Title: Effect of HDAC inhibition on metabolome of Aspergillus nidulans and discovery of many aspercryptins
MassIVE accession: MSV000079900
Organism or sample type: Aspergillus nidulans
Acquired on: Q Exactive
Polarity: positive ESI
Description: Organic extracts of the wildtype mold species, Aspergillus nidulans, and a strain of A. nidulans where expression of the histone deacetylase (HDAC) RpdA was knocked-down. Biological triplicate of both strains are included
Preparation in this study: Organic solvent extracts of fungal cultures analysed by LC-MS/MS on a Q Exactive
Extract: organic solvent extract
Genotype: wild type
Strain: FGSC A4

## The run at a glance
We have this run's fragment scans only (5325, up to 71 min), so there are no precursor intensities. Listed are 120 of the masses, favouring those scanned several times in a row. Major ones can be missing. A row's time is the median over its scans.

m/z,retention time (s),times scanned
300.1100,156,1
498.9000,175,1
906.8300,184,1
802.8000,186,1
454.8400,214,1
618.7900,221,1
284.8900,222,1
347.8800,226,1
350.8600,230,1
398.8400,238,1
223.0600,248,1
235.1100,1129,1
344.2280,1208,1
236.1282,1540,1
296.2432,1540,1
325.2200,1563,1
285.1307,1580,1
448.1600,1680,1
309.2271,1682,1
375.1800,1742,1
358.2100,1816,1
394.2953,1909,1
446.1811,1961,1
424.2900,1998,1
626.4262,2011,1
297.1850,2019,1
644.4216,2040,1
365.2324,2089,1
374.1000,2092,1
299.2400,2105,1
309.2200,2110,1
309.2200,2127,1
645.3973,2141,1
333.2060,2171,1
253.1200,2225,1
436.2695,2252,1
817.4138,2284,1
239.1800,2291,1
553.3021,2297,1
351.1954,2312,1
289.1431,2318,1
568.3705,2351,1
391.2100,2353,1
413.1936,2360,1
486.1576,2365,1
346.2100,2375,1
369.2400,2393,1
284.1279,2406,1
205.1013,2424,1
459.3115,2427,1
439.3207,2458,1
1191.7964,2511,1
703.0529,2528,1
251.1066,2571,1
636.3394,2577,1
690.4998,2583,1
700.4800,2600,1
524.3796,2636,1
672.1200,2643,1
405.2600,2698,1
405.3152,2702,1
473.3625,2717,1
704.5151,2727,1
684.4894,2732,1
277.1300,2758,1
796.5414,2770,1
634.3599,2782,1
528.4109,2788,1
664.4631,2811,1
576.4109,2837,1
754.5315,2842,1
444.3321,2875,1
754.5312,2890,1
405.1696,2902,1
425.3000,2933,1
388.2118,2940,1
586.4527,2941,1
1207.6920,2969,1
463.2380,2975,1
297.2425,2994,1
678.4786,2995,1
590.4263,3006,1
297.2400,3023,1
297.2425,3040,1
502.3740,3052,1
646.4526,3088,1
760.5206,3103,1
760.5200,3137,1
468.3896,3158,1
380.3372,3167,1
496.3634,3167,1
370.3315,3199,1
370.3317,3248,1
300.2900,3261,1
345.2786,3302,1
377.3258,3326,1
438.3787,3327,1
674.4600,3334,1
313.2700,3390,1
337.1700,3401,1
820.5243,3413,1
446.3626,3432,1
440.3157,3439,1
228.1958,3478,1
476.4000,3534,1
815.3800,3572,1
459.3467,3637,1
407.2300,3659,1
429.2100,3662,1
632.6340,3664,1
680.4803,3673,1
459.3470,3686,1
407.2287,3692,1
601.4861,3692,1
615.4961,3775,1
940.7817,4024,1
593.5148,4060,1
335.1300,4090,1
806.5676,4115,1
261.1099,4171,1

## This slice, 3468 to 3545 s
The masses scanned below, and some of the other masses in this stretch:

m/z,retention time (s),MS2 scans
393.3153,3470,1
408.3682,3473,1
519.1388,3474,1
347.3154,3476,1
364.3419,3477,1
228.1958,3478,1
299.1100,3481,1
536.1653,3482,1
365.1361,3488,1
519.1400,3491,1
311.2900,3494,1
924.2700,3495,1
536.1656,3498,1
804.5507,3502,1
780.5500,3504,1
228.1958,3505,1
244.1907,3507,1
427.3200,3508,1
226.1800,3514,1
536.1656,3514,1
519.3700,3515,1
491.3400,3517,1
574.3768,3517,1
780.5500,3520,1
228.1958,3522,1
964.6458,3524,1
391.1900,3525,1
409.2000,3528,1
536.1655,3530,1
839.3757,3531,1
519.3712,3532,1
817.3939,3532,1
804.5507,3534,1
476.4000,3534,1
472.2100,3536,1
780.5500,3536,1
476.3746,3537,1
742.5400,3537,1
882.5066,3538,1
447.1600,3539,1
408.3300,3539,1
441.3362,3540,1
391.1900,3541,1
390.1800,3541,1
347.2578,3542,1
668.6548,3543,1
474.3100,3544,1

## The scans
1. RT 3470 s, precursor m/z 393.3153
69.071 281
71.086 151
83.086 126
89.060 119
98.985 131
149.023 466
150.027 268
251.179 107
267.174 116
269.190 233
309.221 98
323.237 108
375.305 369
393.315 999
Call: Tentative composition C28H41O+. A better scan would help confirm this.
Peaks: 393.315 = C28H41O+ (precursor); 375.305 = C28H39+; 323.237 = C23H31O+; 269.190 = C19H25O+; 267.174 = C19H23O+; 251.179 = C19H23+; 83.086 = C6H11+; 71.086 = C5H11+; 69.071 = C5H9+

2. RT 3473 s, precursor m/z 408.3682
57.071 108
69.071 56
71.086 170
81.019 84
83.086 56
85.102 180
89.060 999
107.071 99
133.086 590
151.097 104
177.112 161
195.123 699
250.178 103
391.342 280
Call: [M+NH4]+ of C22H46O5; a weak lead is 2-[2-[2-(2-tetradecoxyethoxy)ethoxy]ethoxy]ethanol, CCCCCCCCCCCCCCOCCOCCOCCOCCO or something close to it.
Peaks: 391.342 = C22H47O5+; 195.123 = C8H19O5+; 151.097 = C6H15O4+; 107.071 = C4H11O3+; 85.102 = C6H13+; 83.086 = C6H11+; 71.086 = C5H11+; 69.071 = C5H9+; 57.071 = C4H9+

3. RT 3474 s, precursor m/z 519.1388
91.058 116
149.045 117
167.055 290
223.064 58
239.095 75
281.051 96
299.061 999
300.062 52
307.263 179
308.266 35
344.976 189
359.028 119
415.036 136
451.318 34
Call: Reads as siloxane background ion.

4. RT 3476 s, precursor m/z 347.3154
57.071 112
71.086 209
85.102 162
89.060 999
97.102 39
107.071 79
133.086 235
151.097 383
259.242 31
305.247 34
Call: Likely 2-[2-(2-tetradecoxyethoxy)ethoxy]ethanol, CCCCCCCCCCCCCCOCCOCCOCCO or a close isomer (C20H42O4, [M+H]+). Likely class: Organooxygen compounds.
Peaks: 151.097 = C6H15O4+; 107.071 = C4H11O3+; 85.102 = C6H13+; 71.086 = C5H11+; 57.071 = C4H9+

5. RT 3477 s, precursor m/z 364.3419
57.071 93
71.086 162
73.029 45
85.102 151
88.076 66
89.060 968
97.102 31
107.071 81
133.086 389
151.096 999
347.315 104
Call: Elutes with scan 4, and together they fit one molecule, C20H42O4, as [M+H]+ there and [M+NH4]+ here. [M+NH4]+ of C20H42O4; a weak lead is 2-[2-(2-tetradecoxyethoxy)ethoxy]ethanol, CCCCCCCCCCCCCCOCCOCCOCCO or something close to it. Likely class: Organooxygen compounds.
Peaks: 347.315 = C20H43O4+; 151.096 = C6H15O4+; 107.071 = C4H11O3+; 85.102 = C6H13+; 73.029 = C3H5O2+; 71.086 = C5H11+; 57.071 = C4H9+

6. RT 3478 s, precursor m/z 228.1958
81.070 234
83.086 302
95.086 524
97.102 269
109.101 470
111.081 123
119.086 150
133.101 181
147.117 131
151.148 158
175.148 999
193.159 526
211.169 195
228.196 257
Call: The ion is C13H26NO2+.
Peaks: 228.196 = C13H26NO2+ (precursor); 211.169 = C13H23O2+; 193.159 = C13H21O+; 175.148 = C13H19+; 151.148 = C11H19+; 147.117 = C11H15+; 133.101 = C10H13+; 119.086 = C9H11+; 111.081 = C7H11O+; 109.101 = C8H13+; 97.102 = C7H13+; 95.086 = C7H11+; 83.086 = C6H11+; 81.070 = C6H9+

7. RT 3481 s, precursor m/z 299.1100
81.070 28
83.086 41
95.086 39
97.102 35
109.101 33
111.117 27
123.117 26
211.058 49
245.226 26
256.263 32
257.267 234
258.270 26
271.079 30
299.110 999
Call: Tentative composition C12H20NaO7+. This spectrum alone may not be enough to confirm it.
Peaks: 299.110 = C12H20NaO7+ (precursor); 271.079 = C10H16NaO7+; 211.058 = C8H12NaO5+; 123.117 = C9H15+; 111.117 = C8H15+; 109.101 = C8H13+; 97.102 = C7H13+; 95.086 = C7H11+; 83.086 = C6H11+; 81.070 = C6H9+
Possible structures for C12H20O7 [M+Na]+ (probability): Triethyl citrate, CCOC(=O)CC(O)(CC(=O)OCC)C(=O)OCC: 23%; not listed: 77%

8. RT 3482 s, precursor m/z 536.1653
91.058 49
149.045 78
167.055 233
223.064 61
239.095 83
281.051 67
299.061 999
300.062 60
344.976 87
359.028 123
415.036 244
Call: Reads as siloxane background ion.

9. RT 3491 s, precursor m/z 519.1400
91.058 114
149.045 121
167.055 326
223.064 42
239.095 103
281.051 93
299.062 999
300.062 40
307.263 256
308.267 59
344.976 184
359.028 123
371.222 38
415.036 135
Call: Reads as siloxane background ion.

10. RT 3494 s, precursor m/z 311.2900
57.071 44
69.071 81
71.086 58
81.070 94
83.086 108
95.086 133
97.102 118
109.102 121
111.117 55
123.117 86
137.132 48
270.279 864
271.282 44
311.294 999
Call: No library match. Formula: undetermined. Fragments with one fitting formula: 111.117 C8H15+, 109.102 C8H13+, 97.102 C7H13+, 95.086 C7H11+, 83.086 C6H11+, 81.070 C6H9+, 71.086 C5H11+, 69.071 C5H9+.

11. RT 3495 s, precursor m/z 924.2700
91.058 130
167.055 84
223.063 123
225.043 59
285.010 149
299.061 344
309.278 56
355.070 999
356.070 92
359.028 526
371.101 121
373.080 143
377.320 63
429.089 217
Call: Reads as siloxane background ion.

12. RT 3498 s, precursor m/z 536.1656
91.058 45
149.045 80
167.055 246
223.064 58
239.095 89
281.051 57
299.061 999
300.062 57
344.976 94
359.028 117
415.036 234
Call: Reads as siloxane background ion.

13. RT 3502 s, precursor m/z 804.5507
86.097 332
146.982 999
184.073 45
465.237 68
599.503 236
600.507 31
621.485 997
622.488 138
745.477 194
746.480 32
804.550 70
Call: Likely formula C44H80NO8P ([M+Na]+, ion C44H80NNaO8P+). Likely class: Glycerophospholipids.
Peaks: 804.550 = C44H80NNaO8P+ (precursor); 745.477 = C41H71NaO8P+; 146.982 = C2H5NaO4P+; 86.097 = C5H12N+

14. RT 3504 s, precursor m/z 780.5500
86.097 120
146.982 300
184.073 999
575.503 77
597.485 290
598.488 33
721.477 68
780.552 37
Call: Tentative composition C42H80NNaO8P+.
Peaks: 780.552 = C42H80NNaO8P+ (precursor); 721.477 = C39H71NaO8P+; 146.982 = C2H5NaO4P+; 86.097 = C5H12N+

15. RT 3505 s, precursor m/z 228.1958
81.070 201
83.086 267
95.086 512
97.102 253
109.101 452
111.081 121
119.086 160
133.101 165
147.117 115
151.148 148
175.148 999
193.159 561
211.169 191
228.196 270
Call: The ion is C13H26NO2+.
Peaks: 228.196 = C13H26NO2+ (precursor); 211.169 = C13H23O2+; 193.159 = C13H21O+; 175.148 = C13H19+; 151.148 = C11H19+; 147.117 = C11H15+; 133.101 = C10H13+; 119.086 = C9H11+; 111.081 = C7H11O+; 109.101 = C8H13+; 97.102 = C7H13+; 95.086 = C7H11+; 83.086 = C6H11+; 81.070 = C6H9+

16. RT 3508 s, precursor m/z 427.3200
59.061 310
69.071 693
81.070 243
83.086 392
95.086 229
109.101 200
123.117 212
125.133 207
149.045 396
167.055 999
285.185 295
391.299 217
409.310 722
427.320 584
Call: Tentative composition C28H43O3+.
Peaks: 427.320 = C28H43O3+ (precursor); 409.310 = C28H41O2+; 285.185 = C19H25O2+; 125.133 = C9H17+; 123.117 = C9H15+; 109.101 = C8H13+; 95.086 = C7H11+; 83.086 = C6H11+; 81.070 = C6H9+; 69.071 = C5H9+

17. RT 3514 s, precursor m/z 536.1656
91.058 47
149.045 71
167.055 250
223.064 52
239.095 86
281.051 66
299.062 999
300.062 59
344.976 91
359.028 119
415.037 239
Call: Reads as siloxane background ion.

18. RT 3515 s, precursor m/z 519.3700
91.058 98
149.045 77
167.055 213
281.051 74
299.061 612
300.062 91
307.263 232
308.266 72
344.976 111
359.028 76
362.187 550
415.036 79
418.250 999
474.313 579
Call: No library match. Formula: undetermined. Neutral losses: C2H7N to 474.313. Fragments with one fitting formula: 149.045 C5H9O5+.

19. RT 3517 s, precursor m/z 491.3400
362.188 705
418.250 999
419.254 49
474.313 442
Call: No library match. Ranked ion formulas (unconfirmed): C30H43N4O2+ 0.26.

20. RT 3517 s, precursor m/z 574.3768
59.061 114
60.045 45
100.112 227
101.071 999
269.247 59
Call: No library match. Formula: undetermined. Fragments with one fitting formula: 101.071 C4H9N2O+, 100.112 C6H14N+, 59.061 C2H7N2+.

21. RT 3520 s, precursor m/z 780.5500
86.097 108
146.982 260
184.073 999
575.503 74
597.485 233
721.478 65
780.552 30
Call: Tentative composition C42H80NNaO8P+.
Peaks: 780.552 = C42H80NNaO8P+ (precursor); 721.478 = C39H71NaO8P+; 146.982 = C2H5NaO4P+; 86.097 = C5H12N+

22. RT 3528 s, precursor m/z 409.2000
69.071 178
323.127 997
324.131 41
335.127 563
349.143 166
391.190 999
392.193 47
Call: Likely formula C25H28O5 ([M+H]+, ion C25H29O5+).

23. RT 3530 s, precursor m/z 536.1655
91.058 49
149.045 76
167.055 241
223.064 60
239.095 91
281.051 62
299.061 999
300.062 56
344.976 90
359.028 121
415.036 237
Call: Reads as siloxane background ion.

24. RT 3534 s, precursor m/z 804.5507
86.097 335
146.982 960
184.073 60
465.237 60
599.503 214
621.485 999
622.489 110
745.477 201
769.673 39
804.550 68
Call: Likely formula C44H80NO8P ([M+Na]+, ion C44H80NNaO8P+).
Peaks: 804.550 = C44H80NNaO8P+ (precursor); 745.477 = C41H71NaO8P+; 146.982 = C2H5NaO4P+; 86.097 = C5H12N+

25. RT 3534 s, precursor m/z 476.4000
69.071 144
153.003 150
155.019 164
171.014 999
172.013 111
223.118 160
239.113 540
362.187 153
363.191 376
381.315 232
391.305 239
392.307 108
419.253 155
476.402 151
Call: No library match. Formula: undetermined. Fragments with one fitting formula: 69.071 C5H9+.

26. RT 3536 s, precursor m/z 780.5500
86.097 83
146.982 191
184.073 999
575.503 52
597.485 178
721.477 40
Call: Tentative composition C42H80NNaO8P+.
Peaks: 597.485 = C37H66NaO4+; 575.503 = C35H68NaO4+; 146.982 = C2H5NaO4P+; 86.097 = C5H12N+

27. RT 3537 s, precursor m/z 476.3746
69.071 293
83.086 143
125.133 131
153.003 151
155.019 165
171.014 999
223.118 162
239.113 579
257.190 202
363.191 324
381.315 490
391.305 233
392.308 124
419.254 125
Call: Likely formula C29H46O4 ([M+NH4]+, ion C29H50NO4+). Some main peaks are unassigned, so the spectrum may be mixed.

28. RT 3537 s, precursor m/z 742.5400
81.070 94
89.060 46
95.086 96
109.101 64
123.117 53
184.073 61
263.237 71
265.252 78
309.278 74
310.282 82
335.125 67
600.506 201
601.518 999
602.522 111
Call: The ion is C41H77NO8P+.

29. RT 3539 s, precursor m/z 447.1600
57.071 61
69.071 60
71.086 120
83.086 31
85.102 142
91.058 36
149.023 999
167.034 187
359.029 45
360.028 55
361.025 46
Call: Reads as metal adduct ion.

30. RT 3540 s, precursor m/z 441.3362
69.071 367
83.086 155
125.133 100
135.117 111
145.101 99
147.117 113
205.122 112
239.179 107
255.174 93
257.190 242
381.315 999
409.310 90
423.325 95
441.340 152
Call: The ion is C29H45O3+.

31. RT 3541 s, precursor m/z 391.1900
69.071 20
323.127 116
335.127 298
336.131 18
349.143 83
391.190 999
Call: Likely formula C25H26O4 ([M+H]+, ion C25H27O4+).

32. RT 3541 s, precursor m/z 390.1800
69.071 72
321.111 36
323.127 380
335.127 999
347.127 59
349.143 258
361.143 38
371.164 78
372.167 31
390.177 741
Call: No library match. Ranked ion formulas (unconfirmed): C23H24N3O3+ 0.14. Fragments with one fitting formula: 69.071 C5H9+.

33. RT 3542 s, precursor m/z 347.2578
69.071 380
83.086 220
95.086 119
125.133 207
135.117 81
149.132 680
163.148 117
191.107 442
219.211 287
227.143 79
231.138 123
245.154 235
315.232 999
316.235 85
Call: Likely formula C22H34O3 ([M+H]+, ion C22H35O3+).
Peaks: 315.232 = C21H31O2+; 245.154 = C16H21O2+; 231.138 = C15H19O2+; 219.211 = C16H27+; 191.107 = C12H15O2+; 163.148 = C12H19+; 149.132 = C11H17+; 135.117 = C10H15+; 125.133 = C9H17+; 95.086 = C7H11+; 83.086 = C6H11+; 69.071 = C5H9+
Possible structures for C22H34O3 [M+H]+ (probability): Volemolide, COC12CCC3(C)C(CCC3C(C)C=CC(C)C(C)C)C1=CC(=O)O2: 43%; COC(=O)C1=CC(=O)CCC2(C)C1CCC2C(C)C=CC(C)C(C)C: 6%; Demethylincisterol A5, CC(=CC(C)C1CCC2C3=CC(=O)OC3(O)CCC21C)C(C)C(C)C: 4%; not listed: 47%

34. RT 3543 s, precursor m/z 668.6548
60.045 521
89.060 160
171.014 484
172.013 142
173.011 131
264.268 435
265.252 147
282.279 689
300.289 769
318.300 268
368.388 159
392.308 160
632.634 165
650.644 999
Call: Likely formula C42H85NO4 ([M+H]+, ion C42H86NO4+). Likely class: Sphingolipids.
Peaks: 650.644 = C42H84NO3+; 632.634 = C42H82NO2+; 368.388 = C24H50NO+; 318.300 = C18H40NO3+; 300.289 = C18H38NO2+; 282.279 = C18H36NO+; 265.252 = C18H33O+; 264.268 = C18H34N+; 60.045 = C2H6NO+

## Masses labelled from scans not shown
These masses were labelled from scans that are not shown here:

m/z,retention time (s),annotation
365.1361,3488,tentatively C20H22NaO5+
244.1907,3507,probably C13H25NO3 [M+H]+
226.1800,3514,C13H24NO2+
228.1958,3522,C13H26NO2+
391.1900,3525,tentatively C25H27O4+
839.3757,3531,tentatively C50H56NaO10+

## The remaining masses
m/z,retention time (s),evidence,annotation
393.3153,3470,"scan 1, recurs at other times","tentatively C28H41O+ (perhaps background, or a peak's tail)"
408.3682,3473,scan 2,"tentatively 2-[2-[2-(2-tetradecoxyethoxy)ethoxy]ethoxy]ethanol or an isomer, C22H46O5 [M+NH4]+, usually a lab contaminant"
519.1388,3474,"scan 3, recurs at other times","probably a siloxane background ion (perhaps background, or a peak's tail)"
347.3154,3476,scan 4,"likely 2-[2-(2-tetradecoxyethoxy)ethoxy]ethanol or an isomer, C20H42O4 [M+H]+, usually a lab contaminant"
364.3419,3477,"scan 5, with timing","probably [M+NH4]+ of the molecule that gives 347.3154 (likely 2-[2-(2-tetradecoxyethoxy)ethoxy]ethanol or an isomer), usually a lab contaminant"
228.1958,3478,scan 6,C13H26NO2+
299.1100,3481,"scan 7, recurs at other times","tentatively C12H20NaO7+ (perhaps background, or a peak's tail)"
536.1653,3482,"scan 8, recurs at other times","probably a siloxane background ion (perhaps background, or a peak's tail)"
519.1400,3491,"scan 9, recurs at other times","probably a siloxane background ion (perhaps background, or a peak's tail)"
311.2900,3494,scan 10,not assigned
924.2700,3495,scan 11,probably a siloxane background ion
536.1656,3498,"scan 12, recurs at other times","probably a siloxane background ion (perhaps background, or a peak's tail)"
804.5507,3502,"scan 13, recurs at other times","probably C44H80NO8P [M+Na]+ (perhaps background, or a peak's tail)"
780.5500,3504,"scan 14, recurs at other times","tentatively C42H80NNaO8P+ (perhaps background, or a peak's tail)"
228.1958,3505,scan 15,C13H26NO2+
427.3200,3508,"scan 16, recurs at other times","tentatively C28H43O3+ (perhaps background, or a peak's tail)"
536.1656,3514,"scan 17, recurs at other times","probably a siloxane background ion (perhaps background, or a peak's tail)"
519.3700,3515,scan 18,not assigned
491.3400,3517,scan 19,not assigned
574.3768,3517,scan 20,not assigned
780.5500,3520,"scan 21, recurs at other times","tentatively C42H80NNaO8P+ (perhaps background, or a peak's tail)"
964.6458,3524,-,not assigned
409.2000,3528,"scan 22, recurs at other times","probably C25H28O5 [M+H]+ (perhaps background, or a peak's tail)"
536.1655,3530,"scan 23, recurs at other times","probably a siloxane background ion (perhaps background, or a peak's tail)"
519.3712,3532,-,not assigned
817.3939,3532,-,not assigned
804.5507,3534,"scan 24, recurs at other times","probably C44H80NO8P [M+Na]+ (perhaps background, or a peak's tail)"
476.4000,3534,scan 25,not assigned
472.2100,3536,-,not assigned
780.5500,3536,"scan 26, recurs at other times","tentatively C42H80NNaO8P+ (perhaps background, or a peak's tail)"
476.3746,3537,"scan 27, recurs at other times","probably C29H46O4 [M+NH4]+ (the spectrum may be mixed) (perhaps background, or a peak's tail)"
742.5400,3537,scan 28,probably C41H77NO8P+
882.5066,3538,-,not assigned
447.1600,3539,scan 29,probably a metal adduct ion
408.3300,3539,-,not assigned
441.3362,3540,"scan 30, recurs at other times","probably C29H45O3+ (perhaps background, or a peak's tail)"
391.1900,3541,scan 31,probably C25H26O4 [M+H]+
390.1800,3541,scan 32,not assigned
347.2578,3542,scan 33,probably C22H34O3 [M+H]+
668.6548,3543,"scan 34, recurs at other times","probably C42H85NO4 [M+H]+ (perhaps background, or a peak's tail)"
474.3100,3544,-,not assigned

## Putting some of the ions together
- At 3476 s, 2 masses probably come from one molecule, likely 2-[2-(2-tetradecoxyethoxy)ethoxy]ethanol or an isomer (C20H42O4), usually a lab contaminant: 347.3154 [M+H]+ and 364.3419 [M+NH4]+.